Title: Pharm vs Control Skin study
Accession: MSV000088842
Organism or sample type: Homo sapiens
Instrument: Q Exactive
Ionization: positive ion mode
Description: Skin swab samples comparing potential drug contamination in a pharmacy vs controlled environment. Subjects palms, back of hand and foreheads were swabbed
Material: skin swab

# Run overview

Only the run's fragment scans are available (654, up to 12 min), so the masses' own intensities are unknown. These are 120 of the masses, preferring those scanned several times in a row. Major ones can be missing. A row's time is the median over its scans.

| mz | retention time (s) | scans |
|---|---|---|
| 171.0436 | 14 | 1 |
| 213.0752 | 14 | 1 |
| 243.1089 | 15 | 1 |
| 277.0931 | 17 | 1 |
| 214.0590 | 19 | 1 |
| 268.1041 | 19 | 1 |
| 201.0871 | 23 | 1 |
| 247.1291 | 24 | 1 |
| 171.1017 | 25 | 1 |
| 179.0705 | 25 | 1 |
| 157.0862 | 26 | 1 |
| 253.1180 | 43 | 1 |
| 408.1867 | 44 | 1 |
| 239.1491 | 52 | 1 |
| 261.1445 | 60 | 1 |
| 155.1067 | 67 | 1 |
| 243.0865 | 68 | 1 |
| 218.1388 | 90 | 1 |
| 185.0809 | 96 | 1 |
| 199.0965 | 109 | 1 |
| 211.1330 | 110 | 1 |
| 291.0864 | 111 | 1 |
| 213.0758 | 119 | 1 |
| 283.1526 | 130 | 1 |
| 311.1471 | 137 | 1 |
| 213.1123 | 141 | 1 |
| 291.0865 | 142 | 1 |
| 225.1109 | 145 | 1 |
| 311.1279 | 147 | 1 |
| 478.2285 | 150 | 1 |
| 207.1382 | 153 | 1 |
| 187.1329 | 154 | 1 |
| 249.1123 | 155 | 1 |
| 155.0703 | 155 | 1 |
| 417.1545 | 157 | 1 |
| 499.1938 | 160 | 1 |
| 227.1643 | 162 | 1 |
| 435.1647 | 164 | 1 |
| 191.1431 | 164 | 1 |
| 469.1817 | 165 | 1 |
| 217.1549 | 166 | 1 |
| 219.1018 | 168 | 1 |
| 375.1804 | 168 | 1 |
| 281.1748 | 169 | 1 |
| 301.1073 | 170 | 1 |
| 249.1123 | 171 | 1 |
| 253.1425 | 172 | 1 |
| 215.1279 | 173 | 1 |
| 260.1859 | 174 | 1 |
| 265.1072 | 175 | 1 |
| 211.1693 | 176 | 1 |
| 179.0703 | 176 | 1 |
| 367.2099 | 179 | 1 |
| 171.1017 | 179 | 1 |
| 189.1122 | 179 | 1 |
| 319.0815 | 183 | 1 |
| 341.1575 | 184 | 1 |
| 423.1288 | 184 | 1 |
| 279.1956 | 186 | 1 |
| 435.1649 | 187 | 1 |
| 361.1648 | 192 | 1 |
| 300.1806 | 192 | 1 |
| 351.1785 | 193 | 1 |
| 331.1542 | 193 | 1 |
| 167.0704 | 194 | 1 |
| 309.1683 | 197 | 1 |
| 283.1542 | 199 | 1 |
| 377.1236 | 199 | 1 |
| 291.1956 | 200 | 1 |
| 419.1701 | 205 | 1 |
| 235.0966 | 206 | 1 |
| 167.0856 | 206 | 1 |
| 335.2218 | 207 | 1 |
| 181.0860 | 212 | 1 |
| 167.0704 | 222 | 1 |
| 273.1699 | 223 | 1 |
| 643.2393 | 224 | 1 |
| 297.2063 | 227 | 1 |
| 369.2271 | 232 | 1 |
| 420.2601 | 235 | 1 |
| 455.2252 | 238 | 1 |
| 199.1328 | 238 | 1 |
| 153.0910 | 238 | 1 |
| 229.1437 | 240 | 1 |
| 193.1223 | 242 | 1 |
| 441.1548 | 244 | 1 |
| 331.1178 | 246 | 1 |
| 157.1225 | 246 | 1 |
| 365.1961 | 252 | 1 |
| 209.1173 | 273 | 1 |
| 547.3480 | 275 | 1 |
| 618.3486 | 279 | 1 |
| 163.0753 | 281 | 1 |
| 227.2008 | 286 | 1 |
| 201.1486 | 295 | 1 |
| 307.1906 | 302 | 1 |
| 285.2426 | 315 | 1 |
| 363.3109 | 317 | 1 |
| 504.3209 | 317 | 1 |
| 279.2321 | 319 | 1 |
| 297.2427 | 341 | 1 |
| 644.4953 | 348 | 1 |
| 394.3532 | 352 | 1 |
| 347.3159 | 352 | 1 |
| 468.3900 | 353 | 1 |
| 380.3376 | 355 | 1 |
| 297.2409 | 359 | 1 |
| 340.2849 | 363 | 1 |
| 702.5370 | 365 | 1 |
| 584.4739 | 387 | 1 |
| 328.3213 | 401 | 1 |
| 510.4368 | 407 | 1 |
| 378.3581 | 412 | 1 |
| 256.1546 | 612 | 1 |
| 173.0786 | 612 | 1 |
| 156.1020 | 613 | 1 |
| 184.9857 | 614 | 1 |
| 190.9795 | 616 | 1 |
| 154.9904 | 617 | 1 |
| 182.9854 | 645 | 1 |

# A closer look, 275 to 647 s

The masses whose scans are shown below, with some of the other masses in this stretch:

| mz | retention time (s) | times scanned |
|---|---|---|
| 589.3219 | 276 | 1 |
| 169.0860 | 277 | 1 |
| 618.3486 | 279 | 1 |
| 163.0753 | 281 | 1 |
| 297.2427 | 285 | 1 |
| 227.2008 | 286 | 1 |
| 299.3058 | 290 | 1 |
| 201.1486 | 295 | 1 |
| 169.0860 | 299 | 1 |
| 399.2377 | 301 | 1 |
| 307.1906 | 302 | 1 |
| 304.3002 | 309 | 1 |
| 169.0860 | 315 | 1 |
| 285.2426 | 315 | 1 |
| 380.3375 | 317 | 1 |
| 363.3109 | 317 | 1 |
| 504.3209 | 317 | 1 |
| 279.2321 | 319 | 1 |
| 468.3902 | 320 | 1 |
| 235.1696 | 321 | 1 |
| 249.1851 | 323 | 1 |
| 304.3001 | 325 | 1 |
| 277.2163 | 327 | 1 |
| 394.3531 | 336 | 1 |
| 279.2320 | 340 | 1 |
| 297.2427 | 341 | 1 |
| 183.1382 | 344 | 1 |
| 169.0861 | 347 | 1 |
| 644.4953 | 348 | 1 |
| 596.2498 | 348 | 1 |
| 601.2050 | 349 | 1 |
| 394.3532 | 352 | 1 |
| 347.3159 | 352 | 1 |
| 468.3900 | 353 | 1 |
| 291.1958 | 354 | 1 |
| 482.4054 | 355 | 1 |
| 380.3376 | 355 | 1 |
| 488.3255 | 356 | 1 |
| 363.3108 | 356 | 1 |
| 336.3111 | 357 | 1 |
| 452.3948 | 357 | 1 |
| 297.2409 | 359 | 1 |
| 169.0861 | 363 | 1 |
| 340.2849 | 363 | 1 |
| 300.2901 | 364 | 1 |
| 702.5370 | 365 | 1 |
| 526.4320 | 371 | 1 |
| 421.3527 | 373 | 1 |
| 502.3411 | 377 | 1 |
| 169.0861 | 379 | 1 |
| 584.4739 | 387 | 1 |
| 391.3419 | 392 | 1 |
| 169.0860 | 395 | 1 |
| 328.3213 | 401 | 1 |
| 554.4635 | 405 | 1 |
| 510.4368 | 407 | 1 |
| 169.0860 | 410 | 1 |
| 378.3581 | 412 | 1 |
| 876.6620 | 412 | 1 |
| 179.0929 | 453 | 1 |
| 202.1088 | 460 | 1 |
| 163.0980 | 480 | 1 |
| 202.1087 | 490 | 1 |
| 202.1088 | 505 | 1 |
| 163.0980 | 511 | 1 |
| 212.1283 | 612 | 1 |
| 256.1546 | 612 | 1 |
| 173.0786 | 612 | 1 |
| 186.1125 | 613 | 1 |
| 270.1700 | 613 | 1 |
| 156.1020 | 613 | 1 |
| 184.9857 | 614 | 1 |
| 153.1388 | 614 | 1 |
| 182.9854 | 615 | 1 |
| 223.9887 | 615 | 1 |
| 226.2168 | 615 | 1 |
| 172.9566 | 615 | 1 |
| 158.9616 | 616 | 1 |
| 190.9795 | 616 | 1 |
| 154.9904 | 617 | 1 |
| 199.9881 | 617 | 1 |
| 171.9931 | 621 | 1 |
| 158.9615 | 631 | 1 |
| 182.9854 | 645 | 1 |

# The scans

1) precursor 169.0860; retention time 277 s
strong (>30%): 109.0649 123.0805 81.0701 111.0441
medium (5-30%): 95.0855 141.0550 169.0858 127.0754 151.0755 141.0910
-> C9H13O3+; most likely C9H12O3 as [M+H]+. No structure assigned. (p = 0.78).
Peak assignments: 169.0858 = C9H13O3+ (precursor) | 151.0755 = C9H11O2+ | 141.0910 = C8H13O2+ | 141.0550 = C7H9O3+ | 127.0754 = C7H11O2+ | 123.0805 = C8H11O+ | 111.0441 = C6H7O2+ | 109.0649 = C7H9O+ | 95.0855 = C7H11+ | 81.0701 = C6H9+
Structure candidates for C9H12O3 [M+H]+, most likely first: 3-methyl-2-(3-oxobutyl)-2H-furan-5-one, CC(=O)CCC1OC(=O)C=C1C, p=0.24 | CC(=O)CCC1=C(C)COC1=O (in silico), p=0.08 | 3,5-dimethyl-5-(2-oxopropyl)furan-2-one, CC(=O)CC1(C)C=C(C)C(=O)O1, p=0.05 | 2-(3-oxobutyl)cyclopentane-1,3-dione, CC(=O)CCC1C(=O)CCC1=O, p=0.03 | none of these, p=0.60

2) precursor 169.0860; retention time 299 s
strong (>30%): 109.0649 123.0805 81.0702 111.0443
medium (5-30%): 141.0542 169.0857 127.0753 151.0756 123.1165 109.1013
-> C9H13O3+; most likely C9H12O3 as [M+H]+. No structure assigned. (p = 0.78).
Peak assignments: 169.0857 = C9H13O3+ (precursor) | 151.0756 = C9H11O2+ | 141.0542 = C7H9O3+ | 127.0753 = C7H11O2+ | 123.0805 = C8H11O+ | 111.0443 = C6H7O2+ | 109.0649 = C7H9O+ | 81.0702 = C6H9+
Structure candidates for C9H12O3 [M+H]+, most likely first: 3-methyl-2-(3-oxobutyl)-2H-furan-5-one, CC(=O)CCC1OC(=O)C=C1C, p=0.24 | CC(=O)CCC1=C(C)COC1=O (in silico), p=0.08 | 3,5-dimethyl-5-(2-oxopropyl)furan-2-one, CC(=O)CC1(C)C=C(C)C(=O)O1, p=0.05 | 2-(3-oxobutyl)cyclopentane-1,3-dione, CC(=O)CCC1C(=O)CCC1=O, p=0.03 | none of these, p=0.60

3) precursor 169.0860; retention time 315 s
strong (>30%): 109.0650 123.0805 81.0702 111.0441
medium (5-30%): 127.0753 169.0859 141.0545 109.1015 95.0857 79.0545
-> C9H13O3+; most likely C9H12O3 as [M+H]+. No structure assigned. (p = 0.79).
Peak assignments: 169.0859 = C9H13O3+ (precursor) | 141.0545 = C7H9O3+ | 127.0753 = C7H11O2+ | 123.0805 = C8H11O+ | 111.0441 = C6H7O2+ | 109.0650 = C7H9O+ | 95.0857 = C7H11+ | 81.0702 = C6H9+ | 79.0545 = C6H7+
Structure candidates for C9H12O3 [M+H]+, most likely first: 3-methyl-2-(3-oxobutyl)-2H-furan-5-one, CC(=O)CCC1OC(=O)C=C1C, p=0.24 | CC(=O)CCC1=C(C)COC1=O (in silico), p=0.08 | 3,5-dimethyl-5-(2-oxopropyl)furan-2-one, CC(=O)CC1(C)C=C(C)C(=O)O1, p=0.05 | 2-(3-oxobutyl)cyclopentane-1,3-dione, CC(=O)CCC1C(=O)CCC1=O, p=0.03 | none of these, p=0.60

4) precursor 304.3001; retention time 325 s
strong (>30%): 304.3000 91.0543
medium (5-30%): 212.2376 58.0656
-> The ion is C21H38N+. (p = 1.00). Class: Benzene and substituted derivatives.
Peak assignments: 304.3000 = C21H38N+ (precursor) | 212.2376 = C14H30N+ | 91.0543 = C7H7+ | 58.0656 = C3H8N+

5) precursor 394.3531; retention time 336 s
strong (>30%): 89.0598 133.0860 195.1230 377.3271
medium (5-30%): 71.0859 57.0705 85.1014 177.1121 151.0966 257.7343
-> C21H48NO5+; most likely C21H44O5 as [M+NH4]+. No structure assigned. (p = 0.98). Class: Organooxygen compounds.
Peak assignments: 377.3271 = C21H45O5+ | 195.1230 = C8H19O5+ | 151.0966 = C6H15O4+ | 85.1014 = C6H13+ | 71.0859 = C5H11+ | 57.0705 = C4H9+

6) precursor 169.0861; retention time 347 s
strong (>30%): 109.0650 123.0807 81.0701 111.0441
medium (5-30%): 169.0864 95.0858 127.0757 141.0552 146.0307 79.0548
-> C9H13O3+; most likely C9H12O3 as [M+H]+. No structure assigned. (p = 0.80).
Peak assignments: 169.0864 = C9H13O3+ (precursor) | 141.0552 = C7H9O3+ | 127.0757 = C7H11O2+ | 123.0807 = C8H11O+ | 111.0441 = C6H7O2+ | 109.0650 = C7H9O+ | 95.0858 = C7H11+ | 81.0701 = C6H9+ | 79.0548 = C6H7+
Structure candidates for C9H12O3 [M+H]+, most likely first: 3-methyl-2-(3-oxobutyl)-2H-furan-5-one, CC(=O)CCC1OC(=O)C=C1C, p=0.24 | CC(=O)CCC1=C(C)COC1=O (in silico), p=0.08 | 3,5-dimethyl-5-(2-oxopropyl)furan-2-one, CC(=O)CC1(C)C=C(C)C(=O)O1, p=0.05 | 2-(3-oxobutyl)cyclopentane-1,3-dione, CC(=O)CCC1C(=O)CCC1=O, p=0.03 | none of these, p=0.60

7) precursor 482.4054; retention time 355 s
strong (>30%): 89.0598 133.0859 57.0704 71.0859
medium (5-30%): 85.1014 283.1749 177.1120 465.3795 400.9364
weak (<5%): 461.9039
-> C25H56NO7+; most likely C25H52O7 as [M+NH4]+. No structure assigned. (p = 0.97). Class: Organooxygen compounds.
Peak assignments: 465.3795 = C25H53O7+ | 283.1749 = C12H27O7+ | 85.1014 = C6H13+ | 71.0859 = C5H11+ | 57.0704 = C4H9+

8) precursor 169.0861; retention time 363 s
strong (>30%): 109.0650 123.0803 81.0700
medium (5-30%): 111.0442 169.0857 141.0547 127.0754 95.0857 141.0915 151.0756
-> C9H13O3+; most likely C9H12O3 as [M+H]+. No structure assigned. (p = 0.79).
Peak assignments: 169.0857 = C9H13O3+ (precursor) | 151.0756 = C9H11O2+ | 141.0915 = C8H13O2+ | 141.0547 = C7H9O3+ | 127.0754 = C7H11O2+ | 123.0803 = C8H11O+ | 111.0442 = C6H7O2+ | 109.0650 = C7H9O+ | 95.0857 = C7H11+ | 81.0700 = C6H9+
Structure candidates for C9H12O3 [M+H]+, most likely first: 3-methyl-2-(3-oxobutyl)-2H-furan-5-one, CC(=O)CCC1OC(=O)C=C1C, p=0.24 | CC(=O)CCC1=C(C)COC1=O (in silico), p=0.08 | 3,5-dimethyl-5-(2-oxopropyl)furan-2-one, CC(=O)CC1(C)C=C(C)C(=O)O1, p=0.05 | 2-(3-oxobutyl)cyclopentane-1,3-dione, CC(=O)CCC1C(=O)CCC1=O, p=0.03 | none of these, p=0.60

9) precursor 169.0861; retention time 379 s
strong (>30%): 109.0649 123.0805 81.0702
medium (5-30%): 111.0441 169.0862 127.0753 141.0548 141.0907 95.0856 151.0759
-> C9H13O3+; most likely C9H12O3 as [M+H]+. No structure assigned. (p = 0.79).
Peak assignments: 169.0862 = C9H13O3+ (precursor) | 151.0759 = C9H11O2+ | 141.0907 = C8H13O2+ | 141.0548 = C7H9O3+ | 127.0753 = C7H11O2+ | 123.0805 = C8H11O+ | 111.0441 = C6H7O2+ | 109.0649 = C7H9O+ | 95.0856 = C7H11+ | 81.0702 = C6H9+
Structure candidates for C9H12O3 [M+H]+, most likely first: 3-methyl-2-(3-oxobutyl)-2H-furan-5-one, CC(=O)CCC1OC(=O)C=C1C, p=0.24 | CC(=O)CCC1=C(C)COC1=O (in silico), p=0.08 | 3,5-dimethyl-5-(2-oxopropyl)furan-2-one, CC(=O)CC1(C)C=C(C)C(=O)O1, p=0.05 | 2-(3-oxobutyl)cyclopentane-1,3-dione, CC(=O)CCC1C(=O)CCC1=O, p=0.03 | none of these, p=0.60

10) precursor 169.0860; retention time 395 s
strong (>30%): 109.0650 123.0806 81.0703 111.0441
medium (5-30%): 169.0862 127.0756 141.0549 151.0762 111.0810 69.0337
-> C9H13O3+; most likely C9H12O3 as [M+H]+. No structure assigned. (p = 0.95).
Peak assignments: 169.0862 = C9H13O3+ (precursor) | 151.0762 = C9H11O2+ | 141.0549 = C7H9O3+ | 127.0756 = C7H11O2+ | 123.0806 = C8H11O+ | 111.0810 = C7H11O+ | 111.0441 = C6H7O2+ | 109.0650 = C7H9O+ | 81.0703 = C6H9+ | 69.0337 = C4H5O+
Structure candidates for C9H12O3 [M+H]+, most likely first: 3-methyl-2-(3-oxobutyl)-2H-furan-5-one, CC(=O)CCC1OC(=O)C=C1C, p=0.28 | 3,5-dimethyl-5-(2-oxopropyl)furan-2-one, CC(=O)CC1(C)C=C(C)C(=O)O1, p=0.10 | CC(=O)CCC1=C(C)COC1=O (in silico), p=0.05 | none of these, p=0.57

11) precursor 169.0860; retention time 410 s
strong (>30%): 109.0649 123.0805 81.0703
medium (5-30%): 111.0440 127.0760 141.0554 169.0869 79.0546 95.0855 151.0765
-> C9H13O3+; most likely C9H12O3 as [M+H]+. No structure assigned. (p = 0.79).
Peak assignments: 169.0869 = C9H13O3+ (precursor) | 151.0765 = C9H11O2+ | 141.0554 = C7H9O3+ | 127.0760 = C7H11O2+ | 123.0805 = C8H11O+ | 111.0440 = C6H7O2+ | 109.0649 = C7H9O+ | 95.0855 = C7H11+ | 81.0703 = C6H9+ | 79.0546 = C6H7+
Structure candidates for C9H12O3 [M+H]+, most likely first: 3-methyl-2-(3-oxobutyl)-2H-furan-5-one, CC(=O)CCC1OC(=O)C=C1C, p=0.24 | CC(=O)CCC1=C(C)COC1=O (in silico), p=0.08 | 3,5-dimethyl-5-(2-oxopropyl)furan-2-one, CC(=O)CC1(C)C=C(C)C(=O)O1, p=0.05 | 2-(3-oxobutyl)cyclopentane-1,3-dione, CC(=O)CCC1C(=O)CCC1=O, p=0.03 | none of these, p=0.60

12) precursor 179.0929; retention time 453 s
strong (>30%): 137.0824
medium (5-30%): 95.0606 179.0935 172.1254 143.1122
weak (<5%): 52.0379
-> C8H11N4O+; most likely C8H10N4O as [M+H]+. No structure assigned. (p = 0.94).
Peak assignments: 179.0935 = C8H11N4O+ (precursor) | 137.0824 = C6H9N4+ | 95.0606 = C5H7N2+
Structure candidates for C8H10N4O [M+H]+, most likely first: Cc1nc(N)nc2c1CCC(=O)N2, p=0.07 | 1-(6,7-dihydro-5H-pyrazino[2,3-c]pyridazin-8-yl)ethanone, CC(=O)N1CCNc2ccnnc21, p=0.05 | none of these, p=0.88

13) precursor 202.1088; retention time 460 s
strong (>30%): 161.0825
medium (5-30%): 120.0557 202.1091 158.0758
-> The ion is C10H12N5+. (p = 0.99).
Peak assignments: 202.1091 = C10H12N5+ (precursor) | 161.0825 = C8H9N4+ | 120.0557 = C6H6N3+

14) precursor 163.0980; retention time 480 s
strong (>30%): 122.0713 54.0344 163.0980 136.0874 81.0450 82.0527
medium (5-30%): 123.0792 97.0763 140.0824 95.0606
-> The ion is C8H11N4+. (p = 1.00).
Peak assignments: 163.0980 = C8H11N4+ (precursor) | 136.0874 = C7H10N3+ | 123.0792 = C6H9N3+• | 122.0713 = C6H8N3+ | 97.0763 = C5H9N2+ | 95.0606 = C5H7N2+ | 81.0450 = C4H5N2+ | 54.0344 = C3H4N+

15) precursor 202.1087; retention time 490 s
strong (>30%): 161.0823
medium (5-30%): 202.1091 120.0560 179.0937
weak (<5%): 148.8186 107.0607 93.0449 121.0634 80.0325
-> The ion is C10H12N5+. (p = 1.00).
Peak assignments: 202.1091 = C10H12N5+ (precursor) | 161.0823 = C8H9N4+ | 120.0560 = C6H6N3+ | 107.0607 = C6H7N2+

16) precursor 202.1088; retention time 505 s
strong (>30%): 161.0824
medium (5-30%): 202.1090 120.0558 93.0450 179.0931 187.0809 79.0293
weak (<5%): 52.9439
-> The ion is C10H12N5+. (p = 0.99).
Peak assignments: 202.1090 = C10H12N5+ (precursor) | 161.0824 = C8H9N4+ | 120.0558 = C6H6N3+ | 93.0450 = C5H5N2+ | 79.0293 = C4H3N2+

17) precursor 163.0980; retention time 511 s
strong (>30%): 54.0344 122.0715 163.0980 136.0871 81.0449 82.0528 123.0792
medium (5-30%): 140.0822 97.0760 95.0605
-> The ion is C8H11N4+. (p = 1.00).
Peak assignments: 163.0980 = C8H11N4+ (precursor) | 136.0871 = C7H10N3+ | 123.0792 = C6H9N3+• | 122.0715 = C6H8N3+ | 97.0760 = C5H9N2+ | 95.0605 = C5H7N2+ | 81.0449 = C4H5N2+ | 54.0344 = C3H4N+

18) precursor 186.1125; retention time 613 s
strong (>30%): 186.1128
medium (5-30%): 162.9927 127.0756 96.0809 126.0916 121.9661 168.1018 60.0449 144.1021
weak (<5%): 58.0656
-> The ion is C9H16NO3+. (p = 0.98).
Peak assignments: 186.1128 = C9H16NO3+ (precursor) | 168.1018 = C9H14NO2+ | 144.1021 = C7H14NO2+ | 127.0756 = C7H11O2+ | 126.0916 = C7H12NO+ | 96.0809 = C6H10N+ | 60.0449 = C2H6NO+ | 58.0656 = C3H8N+

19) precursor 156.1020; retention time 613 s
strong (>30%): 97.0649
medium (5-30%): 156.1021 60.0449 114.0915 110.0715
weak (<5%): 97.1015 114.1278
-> C8H14NO2+; most likely C8H13NO2 as [M+H]+. No structure assigned. (p = 0.81).
Peak assignments: 156.1021 = C8H14NO2+ (precursor) | 114.0915 = C6H12NO+ | 97.1015 = C7H13+ | 97.0649 = C6H9O+ | 60.0449 = C2H6NO+
Structure candidates for C8H13NO2 [M+H]+, most likely first: N-(3-oxocyclohexyl)acetamide, CC(=O)NC1CCCC(=O)C1, p=0.06 | N-acetylhex-2-enamide, CCCC=CC(=O)NC(C)=O, p=0.04 | none of these, p=0.90

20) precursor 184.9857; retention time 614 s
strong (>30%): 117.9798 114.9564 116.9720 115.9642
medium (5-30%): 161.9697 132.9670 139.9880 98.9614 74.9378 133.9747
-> Reads as inorganic or metal-containing ion. (p = 0.80)

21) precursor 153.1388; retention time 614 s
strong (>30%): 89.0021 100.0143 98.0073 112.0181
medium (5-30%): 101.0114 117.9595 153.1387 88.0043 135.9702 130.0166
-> Best ion formula, uncertain: C9H17N2+. The call may need more than this one scan. Some main peaks are unassigned, so the spectrum may be mixed.

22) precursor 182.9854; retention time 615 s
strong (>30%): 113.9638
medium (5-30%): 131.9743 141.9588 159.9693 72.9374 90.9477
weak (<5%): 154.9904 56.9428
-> Reads as inorganic or metal-containing ion. (p = 0.80)

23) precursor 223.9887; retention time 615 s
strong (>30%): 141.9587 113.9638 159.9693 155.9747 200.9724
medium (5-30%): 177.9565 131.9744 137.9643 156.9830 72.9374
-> Reads as inorganic or metal-containing ion. (p = 0.80)

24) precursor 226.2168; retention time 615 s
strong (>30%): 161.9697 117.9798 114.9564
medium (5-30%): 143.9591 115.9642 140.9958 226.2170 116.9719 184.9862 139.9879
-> Best ion formula, uncertain: C14H28NO+. The call may need more than this one scan. Some main peaks are unassigned, so the spectrum may be mixed.

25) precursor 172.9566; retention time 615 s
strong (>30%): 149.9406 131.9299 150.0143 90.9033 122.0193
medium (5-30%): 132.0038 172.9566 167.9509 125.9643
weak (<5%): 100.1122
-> Probably not a sample metabolite as such: iron adduct ion, FeC4H6N2Cl+. (p = 0.97)

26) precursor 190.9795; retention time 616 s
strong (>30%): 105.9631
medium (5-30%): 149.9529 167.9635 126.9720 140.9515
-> Reads as inorganic or metal-containing ion. (p = 0.80)

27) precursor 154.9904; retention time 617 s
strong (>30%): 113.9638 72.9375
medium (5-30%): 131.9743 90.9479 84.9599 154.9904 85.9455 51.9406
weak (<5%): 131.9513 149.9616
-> Reads as inorganic or metal-containing ion. (p = 0.80)

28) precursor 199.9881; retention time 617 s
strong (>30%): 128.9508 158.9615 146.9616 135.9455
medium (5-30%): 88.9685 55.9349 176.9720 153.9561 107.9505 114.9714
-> Reads as inorganic or metal-containing ion. (p = 0.80)

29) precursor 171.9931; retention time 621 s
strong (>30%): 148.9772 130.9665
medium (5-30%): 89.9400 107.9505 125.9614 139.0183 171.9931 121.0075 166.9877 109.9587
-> Reads as inorganic or metal-containing ion. (p = 0.80)

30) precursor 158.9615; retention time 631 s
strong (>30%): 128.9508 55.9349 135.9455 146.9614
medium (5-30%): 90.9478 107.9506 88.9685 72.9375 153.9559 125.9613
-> Reads as salt cluster ion. (p = 0.80)

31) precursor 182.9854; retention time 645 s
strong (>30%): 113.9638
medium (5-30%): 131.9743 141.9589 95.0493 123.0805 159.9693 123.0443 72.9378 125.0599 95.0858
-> Probably not a sample metabolite as such: iron adduct ion, FeC5H7N2O2+. (p = 0.93)

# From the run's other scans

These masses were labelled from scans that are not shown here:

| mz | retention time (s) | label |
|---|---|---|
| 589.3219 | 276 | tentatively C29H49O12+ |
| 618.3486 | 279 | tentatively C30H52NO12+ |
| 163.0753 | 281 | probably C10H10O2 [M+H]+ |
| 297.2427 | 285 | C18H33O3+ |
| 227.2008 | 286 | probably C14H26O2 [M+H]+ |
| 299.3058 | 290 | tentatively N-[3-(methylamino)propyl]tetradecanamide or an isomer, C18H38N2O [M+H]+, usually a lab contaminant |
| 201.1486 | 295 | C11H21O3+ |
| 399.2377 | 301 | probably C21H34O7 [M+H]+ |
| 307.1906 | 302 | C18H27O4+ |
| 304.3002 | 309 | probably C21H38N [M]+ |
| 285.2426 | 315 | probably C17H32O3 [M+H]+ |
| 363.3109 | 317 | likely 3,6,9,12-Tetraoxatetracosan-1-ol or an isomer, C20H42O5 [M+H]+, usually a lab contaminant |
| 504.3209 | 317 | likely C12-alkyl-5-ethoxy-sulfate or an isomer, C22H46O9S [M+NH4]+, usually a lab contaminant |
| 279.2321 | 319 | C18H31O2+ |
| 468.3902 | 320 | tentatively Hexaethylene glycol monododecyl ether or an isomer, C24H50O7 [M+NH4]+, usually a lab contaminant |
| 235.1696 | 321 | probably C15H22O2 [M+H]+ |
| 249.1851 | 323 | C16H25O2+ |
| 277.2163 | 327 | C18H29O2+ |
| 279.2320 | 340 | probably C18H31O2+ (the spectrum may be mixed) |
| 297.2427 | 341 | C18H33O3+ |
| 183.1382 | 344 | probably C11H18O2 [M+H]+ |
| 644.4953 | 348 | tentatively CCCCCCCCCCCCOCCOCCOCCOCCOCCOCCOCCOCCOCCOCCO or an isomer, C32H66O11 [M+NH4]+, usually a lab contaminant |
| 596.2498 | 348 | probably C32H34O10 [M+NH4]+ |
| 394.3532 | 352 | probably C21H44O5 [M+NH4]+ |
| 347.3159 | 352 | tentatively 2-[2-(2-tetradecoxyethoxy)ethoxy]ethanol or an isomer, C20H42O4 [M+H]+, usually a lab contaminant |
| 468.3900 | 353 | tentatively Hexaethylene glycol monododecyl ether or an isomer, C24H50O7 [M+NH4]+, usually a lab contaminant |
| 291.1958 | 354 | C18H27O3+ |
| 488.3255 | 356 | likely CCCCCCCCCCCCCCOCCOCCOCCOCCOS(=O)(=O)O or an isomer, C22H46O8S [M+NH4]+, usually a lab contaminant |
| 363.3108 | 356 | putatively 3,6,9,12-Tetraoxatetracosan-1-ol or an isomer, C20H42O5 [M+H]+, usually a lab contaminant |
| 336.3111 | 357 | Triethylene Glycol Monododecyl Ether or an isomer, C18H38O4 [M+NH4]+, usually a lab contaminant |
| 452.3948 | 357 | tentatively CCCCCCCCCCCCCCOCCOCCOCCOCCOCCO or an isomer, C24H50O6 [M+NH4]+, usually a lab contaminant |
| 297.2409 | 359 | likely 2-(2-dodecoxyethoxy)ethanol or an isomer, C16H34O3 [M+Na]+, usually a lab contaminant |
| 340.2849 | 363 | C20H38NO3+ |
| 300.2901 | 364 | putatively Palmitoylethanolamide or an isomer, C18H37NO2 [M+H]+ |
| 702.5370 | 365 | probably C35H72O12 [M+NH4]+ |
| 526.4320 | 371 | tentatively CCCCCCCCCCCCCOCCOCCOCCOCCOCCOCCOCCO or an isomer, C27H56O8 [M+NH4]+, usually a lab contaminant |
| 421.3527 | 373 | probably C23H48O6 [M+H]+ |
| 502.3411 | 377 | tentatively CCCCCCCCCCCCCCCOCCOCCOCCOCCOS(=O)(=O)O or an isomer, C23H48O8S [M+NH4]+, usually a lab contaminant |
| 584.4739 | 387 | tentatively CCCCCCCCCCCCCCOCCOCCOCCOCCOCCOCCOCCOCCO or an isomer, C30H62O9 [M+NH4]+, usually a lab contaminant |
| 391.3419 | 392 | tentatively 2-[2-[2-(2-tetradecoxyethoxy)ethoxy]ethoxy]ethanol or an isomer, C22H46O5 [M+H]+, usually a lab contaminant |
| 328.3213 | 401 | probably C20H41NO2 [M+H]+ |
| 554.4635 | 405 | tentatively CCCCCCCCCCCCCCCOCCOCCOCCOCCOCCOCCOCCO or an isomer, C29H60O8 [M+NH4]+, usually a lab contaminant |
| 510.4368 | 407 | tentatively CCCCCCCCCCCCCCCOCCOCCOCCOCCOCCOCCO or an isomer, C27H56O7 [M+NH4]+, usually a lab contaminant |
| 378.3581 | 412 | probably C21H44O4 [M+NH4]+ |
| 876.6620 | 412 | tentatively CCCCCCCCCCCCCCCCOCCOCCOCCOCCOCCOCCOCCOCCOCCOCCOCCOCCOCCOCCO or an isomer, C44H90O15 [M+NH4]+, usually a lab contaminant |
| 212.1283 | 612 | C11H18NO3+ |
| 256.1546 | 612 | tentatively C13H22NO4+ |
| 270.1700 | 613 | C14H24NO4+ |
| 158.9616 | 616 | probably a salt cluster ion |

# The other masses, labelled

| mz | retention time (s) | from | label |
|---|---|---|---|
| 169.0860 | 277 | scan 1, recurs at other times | probably C9H12O3 [M+H]+ (perhaps background, or a peak's tail) |
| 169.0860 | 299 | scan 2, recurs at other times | probably C9H12O3 [M+H]+ (perhaps background, or a peak's tail) |
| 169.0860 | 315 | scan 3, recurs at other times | probably C9H12O3 [M+H]+ (perhaps background, or a peak's tail) |
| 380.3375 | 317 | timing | probably [M+NH4]+ of the molecule that gives 363.3109 (likely 3,6,9,12-Tetraoxatetracosan-1-ol or an isomer), usually a lab contaminant |
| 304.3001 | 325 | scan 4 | C21H38N+ |
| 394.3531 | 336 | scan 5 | probably C21H44O5 [M+NH4]+ |
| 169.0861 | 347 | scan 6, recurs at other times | probably C9H12O3 [M+H]+ (perhaps background, or a peak's tail) |
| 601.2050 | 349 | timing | probably [M+Na]+ of the molecule that gives 596.2498 (C32H34O10) |
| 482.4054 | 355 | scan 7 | probably C25H52O7 [M+NH4]+ |
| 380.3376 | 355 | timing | probably [M+NH4]+ of the molecule that gives 363.3108 (putatively 3,6,9,12-Tetraoxatetracosan-1-ol or an isomer), usually a lab contaminant |
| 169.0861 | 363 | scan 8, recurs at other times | probably C9H12O3 [M+H]+ (perhaps background, or a peak's tail) |
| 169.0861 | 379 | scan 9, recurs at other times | probably C9H12O3 [M+H]+ (perhaps background, or a peak's tail) |
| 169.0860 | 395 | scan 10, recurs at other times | probably C9H12O3 [M+H]+ (perhaps background, or a peak's tail) |
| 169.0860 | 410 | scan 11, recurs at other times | probably C9H12O3 [M+H]+ (perhaps background, or a peak's tail) |
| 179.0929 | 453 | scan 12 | probably C8H10N4O [M+H]+ |
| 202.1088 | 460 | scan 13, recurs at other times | C10H12N5+ (perhaps background, or a peak's tail) |
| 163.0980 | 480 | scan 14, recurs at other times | C8H11N4+ (perhaps background, or a peak's tail) |
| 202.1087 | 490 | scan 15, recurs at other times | C10H12N5+ (perhaps background, or a peak's tail) |
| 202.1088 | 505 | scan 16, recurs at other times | C10H12N5+ (perhaps background, or a peak's tail) |
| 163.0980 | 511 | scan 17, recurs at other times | C8H11N4+ (perhaps background, or a peak's tail) |
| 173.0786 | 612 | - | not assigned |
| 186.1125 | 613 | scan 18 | C9H16NO3+ |
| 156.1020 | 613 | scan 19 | probably C8H13NO2 [M+H]+ |
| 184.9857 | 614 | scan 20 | probably an inorganic or metal-containing ion |
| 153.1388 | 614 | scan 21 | tentatively C9H17N2+ (the spectrum may be mixed) |
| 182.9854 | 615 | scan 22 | probably an inorganic or metal-containing ion |
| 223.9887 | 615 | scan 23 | probably an inorganic or metal-containing ion |
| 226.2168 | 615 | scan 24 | tentatively C14H28NO+ (the spectrum may be mixed) |
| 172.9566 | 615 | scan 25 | probably an iron adduct ion |
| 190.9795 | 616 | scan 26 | probably an inorganic or metal-containing ion |
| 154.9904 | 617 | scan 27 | probably an inorganic or metal-containing ion |
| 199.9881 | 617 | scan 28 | probably an inorganic or metal-containing ion |
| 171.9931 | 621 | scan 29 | probably an inorganic or metal-containing ion |
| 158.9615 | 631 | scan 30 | probably a salt cluster ion |
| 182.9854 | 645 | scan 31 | probably an iron adduct ion |

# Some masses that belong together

- At 317 s, 2 masses probably come from one molecule, likely 3,6,9,12-Tetraoxatetracosan-1-ol or an isomer (C20H42O5), usually a lab contaminant: 363.3109 [M+H]+ and 380.3375 [M+NH4]+.
- At 348 s, 2 masses probably come from one molecule, C32H34O10: 596.2498 [M+NH4]+ and 601.2050 [M+Na]+.
- At 356 s, 2 masses probably come from one molecule, putatively 3,6,9,12-Tetraoxatetracosan-1-ol or an isomer (C20H42O5), usually a lab contaminant: 363.3108 [M+H]+ and 380.3376 [M+NH4]+.